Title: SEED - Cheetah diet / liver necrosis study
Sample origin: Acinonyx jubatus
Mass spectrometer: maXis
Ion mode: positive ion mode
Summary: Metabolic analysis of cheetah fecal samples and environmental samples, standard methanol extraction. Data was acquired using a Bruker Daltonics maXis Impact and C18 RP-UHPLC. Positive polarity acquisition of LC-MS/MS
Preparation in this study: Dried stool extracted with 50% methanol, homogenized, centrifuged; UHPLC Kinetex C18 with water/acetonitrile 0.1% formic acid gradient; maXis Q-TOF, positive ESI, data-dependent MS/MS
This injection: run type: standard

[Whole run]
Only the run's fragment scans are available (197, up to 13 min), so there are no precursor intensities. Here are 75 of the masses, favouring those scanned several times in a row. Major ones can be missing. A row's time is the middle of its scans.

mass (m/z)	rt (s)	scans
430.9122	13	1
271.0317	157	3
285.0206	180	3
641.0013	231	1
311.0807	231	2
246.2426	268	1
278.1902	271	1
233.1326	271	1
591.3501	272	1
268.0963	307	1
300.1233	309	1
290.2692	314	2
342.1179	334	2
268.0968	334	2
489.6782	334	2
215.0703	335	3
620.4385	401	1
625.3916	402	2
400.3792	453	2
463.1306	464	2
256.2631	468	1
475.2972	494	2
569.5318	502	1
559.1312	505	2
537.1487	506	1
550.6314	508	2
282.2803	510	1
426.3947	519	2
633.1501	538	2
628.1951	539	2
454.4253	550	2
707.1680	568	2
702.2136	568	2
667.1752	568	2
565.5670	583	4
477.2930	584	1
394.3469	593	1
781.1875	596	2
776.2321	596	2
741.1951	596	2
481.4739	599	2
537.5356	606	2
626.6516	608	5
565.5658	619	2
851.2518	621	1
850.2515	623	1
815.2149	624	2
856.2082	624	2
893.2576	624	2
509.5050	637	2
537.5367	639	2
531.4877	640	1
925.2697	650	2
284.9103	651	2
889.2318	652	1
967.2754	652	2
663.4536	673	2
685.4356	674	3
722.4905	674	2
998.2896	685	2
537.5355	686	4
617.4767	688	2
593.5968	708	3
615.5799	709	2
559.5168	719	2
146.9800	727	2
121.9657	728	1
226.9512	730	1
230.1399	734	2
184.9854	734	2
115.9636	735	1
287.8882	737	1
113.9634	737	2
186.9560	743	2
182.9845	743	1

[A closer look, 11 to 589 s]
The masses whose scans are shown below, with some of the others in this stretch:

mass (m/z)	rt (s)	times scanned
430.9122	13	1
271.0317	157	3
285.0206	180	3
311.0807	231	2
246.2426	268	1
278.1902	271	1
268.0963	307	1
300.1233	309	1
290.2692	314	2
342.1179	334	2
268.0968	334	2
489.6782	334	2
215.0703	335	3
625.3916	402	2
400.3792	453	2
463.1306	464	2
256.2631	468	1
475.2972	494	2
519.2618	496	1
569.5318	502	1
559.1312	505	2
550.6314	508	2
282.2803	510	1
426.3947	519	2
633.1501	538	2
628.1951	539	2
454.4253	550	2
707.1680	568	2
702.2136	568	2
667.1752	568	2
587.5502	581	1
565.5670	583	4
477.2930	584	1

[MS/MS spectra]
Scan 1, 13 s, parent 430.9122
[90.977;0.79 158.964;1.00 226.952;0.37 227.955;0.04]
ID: Likely salt cluster ion. Estimated probability 0.80.

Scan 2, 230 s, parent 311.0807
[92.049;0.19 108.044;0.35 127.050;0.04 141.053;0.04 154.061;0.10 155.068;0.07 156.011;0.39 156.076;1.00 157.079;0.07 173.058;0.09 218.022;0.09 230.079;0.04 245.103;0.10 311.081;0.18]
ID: [M+H]+ of C12H14N4O4S, probably Sulfadimethoxine, COc1cc(NS(=O)(=O)c2ccc(N)cc2)nc(OC)n1. Estimated probability 0.79.
Peak formulas, by exact mass:
  311.081 C12H15N4O4S+ (precursor)
  245.103 C12H13N4O2+ loss of H2O2S
  218.022 C6H8N3O4S+ loss of C6H7N
  156.076 C6H10N3O2+ loss of C6H5NO2S
  156.011 C6H6NO2S+ loss of C6H9N3O2
  154.061 C6H8N3O2+ loss of C6H7NO2S
  108.044 C6H6NO+
  92.049 C6H6N+
Structure candidates for C12H14N4O4S [M+H]+, most likely first:
  Sulfadimethoxine, COc1cc(NS(=O)(=O)c2ccc(N)cc2)nc(OC)n1 0.79
  sulphamoprine, COc1cc(OC)nc(NS(=O)(=O)c2ccc(N)cc2)n1 0.09
  Sulfadoxine, COc1ncnc(NS(=O)(=O)c2ccc(N)cc2)c1OC 0.05
  not listed 0.07

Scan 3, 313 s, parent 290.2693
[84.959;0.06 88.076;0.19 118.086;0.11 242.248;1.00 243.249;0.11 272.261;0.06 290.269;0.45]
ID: Best ion formula, uncertain: C16H36NO3+. Estimated probability 0.50.
Peak formulas, by exact mass:
  290.269 C16H36NO3+ (precursor)
  242.248 C15H32NO+ loss of CH4O2
  118.086 C5H12NO2+ loss of C11H24O
  88.076 C4H10NO+
Structure candidates for C16H36NO3 [M]+, most likely first:
  dodecyl-hydroxy-bis(2-hydroxyethyl)azanium, CCCCCCCCCCCC[N+](O)(CCO)CCO 0.43
  not listed 0.57

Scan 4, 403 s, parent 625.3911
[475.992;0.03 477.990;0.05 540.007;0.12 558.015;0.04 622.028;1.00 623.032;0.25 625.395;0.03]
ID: Best ion formula, uncertain: C34H57O10+. This spectrum alone may not be enough to confirm it. Some main peaks are unassigned, so the spectrum may be mixed.

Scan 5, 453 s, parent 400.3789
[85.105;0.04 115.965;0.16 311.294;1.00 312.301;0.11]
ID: Best ion formula, uncertain: C24H50NO3+. Estimated probability 0.90.
Peak formulas, by exact mass:
  311.294 C20H39O2+ loss of C4H11NO
Structure candidates for C24H50NO3 [M]+, most likely first:
  2-hydroxyethyl-dimethyl-(2-octadecanoyloxyethyl)azanium, CCCCCCCCCCCCCCCCCC(=O)OCC[N+](C)(C)CCO 0.42
  not listed 0.58

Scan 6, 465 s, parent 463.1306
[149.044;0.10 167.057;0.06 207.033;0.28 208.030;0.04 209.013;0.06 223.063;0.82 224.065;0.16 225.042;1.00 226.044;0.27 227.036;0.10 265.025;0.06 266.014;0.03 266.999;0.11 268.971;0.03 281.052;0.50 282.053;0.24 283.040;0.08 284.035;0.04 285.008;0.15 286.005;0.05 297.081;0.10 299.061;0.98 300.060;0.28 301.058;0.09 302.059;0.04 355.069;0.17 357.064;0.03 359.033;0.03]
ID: No formula scored well. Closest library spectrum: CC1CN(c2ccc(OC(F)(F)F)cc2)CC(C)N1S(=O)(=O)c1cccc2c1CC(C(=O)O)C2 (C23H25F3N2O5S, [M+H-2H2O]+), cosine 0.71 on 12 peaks; too weak to name it.

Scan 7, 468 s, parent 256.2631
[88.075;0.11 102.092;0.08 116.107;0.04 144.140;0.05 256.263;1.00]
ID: [M+H]+ of C16H33NO; a weak lead is Palmitamide, CCCCCCCCCCCCCCCC(N)=O or something close to it. Estimated probability 0.57. Likely class: Fatty Acyls.
Peak formulas, by exact mass:
  256.263 C16H34NO+ (precursor)
  116.107 C6H14NO+ loss of C10H20
  102.092 C5H12NO+ loss of C11H22
  88.075 C4H10NO+ loss of C12H24
Structure candidates for C16H33NO [M+H]+, most likely first:
  Palmitamide, CCCCCCCCCCCCCCCC(N)=O 0.26
  N-ethyltetradecanamide, CCCCCCCCCCCCCC(=O)NCC 0.04
  not listed 0.70

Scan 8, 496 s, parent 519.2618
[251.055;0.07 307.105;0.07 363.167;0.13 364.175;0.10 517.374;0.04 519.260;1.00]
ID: Best ion formula, uncertain: C32H36N2NaO3+. This ion alone may not settle the call. Estimated probability 0.74.
Peak formulas, by exact mass:
  519.260 C32H36N2NaO3+ (precursor)
  364.175 C20H25N2NaO3+•
  363.167 C20H24N2NaO3+ loss of C12H12
  307.105 C16H16N2NaO3+
  251.055 C13H10NNaO3+•

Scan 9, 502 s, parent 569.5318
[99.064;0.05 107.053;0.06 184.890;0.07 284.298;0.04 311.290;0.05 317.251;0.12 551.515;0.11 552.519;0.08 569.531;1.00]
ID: Likely inorganic or metal-containing ion. Estimated probability 0.80.

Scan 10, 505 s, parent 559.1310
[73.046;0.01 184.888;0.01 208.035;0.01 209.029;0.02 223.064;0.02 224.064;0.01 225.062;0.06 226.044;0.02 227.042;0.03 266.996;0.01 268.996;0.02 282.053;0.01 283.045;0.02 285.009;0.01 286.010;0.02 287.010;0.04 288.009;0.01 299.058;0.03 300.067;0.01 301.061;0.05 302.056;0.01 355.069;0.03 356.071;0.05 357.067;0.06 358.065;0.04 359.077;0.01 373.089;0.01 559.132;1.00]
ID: Likely siloxane background ion. A better scan would help confirm this. Estimated probability 0.93.

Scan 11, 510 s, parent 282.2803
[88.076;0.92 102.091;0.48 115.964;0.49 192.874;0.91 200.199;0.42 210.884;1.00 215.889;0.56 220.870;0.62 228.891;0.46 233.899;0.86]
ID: Best ion formula, uncertain: C18H36NO+. A better scan would help confirm this. Some main peaks are unassigned, so the spectrum may be mixed.

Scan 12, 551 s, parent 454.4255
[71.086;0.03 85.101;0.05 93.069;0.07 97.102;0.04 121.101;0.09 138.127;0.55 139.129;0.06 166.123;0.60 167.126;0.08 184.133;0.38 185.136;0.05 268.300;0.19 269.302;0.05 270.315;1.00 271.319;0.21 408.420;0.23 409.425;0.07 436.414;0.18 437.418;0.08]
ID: [M+H]+ of C28H55NO3; a weak lead is 10-(octadecylamino)-10-oxodecanoic acid, CCCCCCCCCCCCCCCCCCNC(=O)CCCCCCCCC(=O)O or something close to it. Estimated probability 0.69. Likely class: Fatty Acyls.
Peak formulas, by exact mass:
  436.414 C28H54NO2+ loss of H2O
  408.420 C27H54NO+ loss of CH2O2
  270.315 C18H40N+ loss of C10H16O3
  268.300 C18H38N+ loss of C10H18O3
  184.133 C10H18NO2+
  166.123 C10H16NO+
  138.127 C9H16N+
  121.101 C9H13+
  97.102 C7H13+
  93.069 C7H9+
  85.101 C6H13+

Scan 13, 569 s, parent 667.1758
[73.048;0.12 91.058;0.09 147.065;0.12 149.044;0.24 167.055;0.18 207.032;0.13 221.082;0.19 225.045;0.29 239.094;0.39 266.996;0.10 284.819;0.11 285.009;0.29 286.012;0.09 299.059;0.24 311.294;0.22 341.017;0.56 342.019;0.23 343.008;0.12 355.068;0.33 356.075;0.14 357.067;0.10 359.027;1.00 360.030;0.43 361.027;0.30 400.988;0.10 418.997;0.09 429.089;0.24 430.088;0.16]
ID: Likely siloxane background ion. Estimated probability 0.95.

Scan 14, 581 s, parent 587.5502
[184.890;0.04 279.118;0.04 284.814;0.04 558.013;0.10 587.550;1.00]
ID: Ion formula C36H72N2NaO2+; adduct and structure open. This ion alone may not settle the call.

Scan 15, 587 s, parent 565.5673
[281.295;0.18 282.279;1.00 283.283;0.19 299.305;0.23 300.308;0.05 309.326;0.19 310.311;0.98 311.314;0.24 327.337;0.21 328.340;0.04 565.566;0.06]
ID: [M+H]+ of C36H72N2O2; probably N-[2-(hexadecanoylamino)ethyl]octadecanamide, CCCCCCCCCCCCCCCCCC(=O)NCCNC(=O)CCCCCCCCCCCCCCC or a near isomer. Estimated probability 0.73.
Peak formulas, by exact mass:
  565.566 C36H73N2O2+ (precursor)
  327.337 C20H43N2O+
  310.311 C20H40NO+
  309.326 C20H41N2+
  299.305 C18H39N2O+
  282.279 C18H36NO+
  281.295 C18H37N2+

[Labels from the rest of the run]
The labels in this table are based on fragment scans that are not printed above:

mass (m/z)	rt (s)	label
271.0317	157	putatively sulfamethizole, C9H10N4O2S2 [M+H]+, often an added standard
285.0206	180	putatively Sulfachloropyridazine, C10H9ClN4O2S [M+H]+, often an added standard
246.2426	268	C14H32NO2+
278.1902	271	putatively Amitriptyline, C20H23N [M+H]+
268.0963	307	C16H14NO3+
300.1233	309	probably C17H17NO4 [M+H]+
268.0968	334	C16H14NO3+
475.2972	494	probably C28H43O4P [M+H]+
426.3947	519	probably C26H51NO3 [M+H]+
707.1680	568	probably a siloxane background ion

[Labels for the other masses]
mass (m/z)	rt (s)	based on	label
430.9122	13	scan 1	probably a salt cluster ion
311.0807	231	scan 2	likely Sulfadimethoxine, C12H14N4O4S [M+H]+, often an added standard
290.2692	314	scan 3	tentatively C16H36NO3+
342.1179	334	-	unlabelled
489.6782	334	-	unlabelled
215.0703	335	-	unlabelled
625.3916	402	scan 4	tentatively C34H57O10+ (the spectrum may be mixed)
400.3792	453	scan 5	tentatively C24H50NO3+
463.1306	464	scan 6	unlabelled
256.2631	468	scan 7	tentatively Palmitamide or an isomer, C16H33NO [M+H]+, usually a lab contaminant
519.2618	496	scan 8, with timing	tentatively C32H36N2NaO3+, though it may just be [M+2Na-H]+ of the molecule that gives 475.2972 (C28H43O4P)
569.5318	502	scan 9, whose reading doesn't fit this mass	unlabelled
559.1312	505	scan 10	probably a siloxane background ion
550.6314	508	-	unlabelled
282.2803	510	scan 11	tentatively C18H36NO+ (the spectrum may be mixed)
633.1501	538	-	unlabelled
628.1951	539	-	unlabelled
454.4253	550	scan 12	tentatively 10-(octadecylamino)-10-oxodecanoic acid or an isomer, C28H55NO3 [M+H]+, usually a lab contaminant
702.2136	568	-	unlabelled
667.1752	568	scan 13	probably a siloxane background ion
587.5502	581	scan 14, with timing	probably [M+Na]+ of the molecule that gives 565.5670 (likely N-[2-(hexadecanoylamino)ethyl]octadecanamide or an isomer), usually a lab contaminant
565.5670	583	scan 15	likely N-[2-(hexadecanoylamino)ethyl]octadecanamide or an isomer, C36H72N2O2 [M+H]+, usually a lab contaminant
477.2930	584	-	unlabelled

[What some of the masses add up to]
- At 583 s, 2 masses probably come from one molecule, likely N-[2-(hexadecanoylamino)ethyl]octadecanamide or an isomer (C36H72N2O2), usually a lab contaminant: 565.5670 [M+H]+ and 587.5502 [M+Na]+.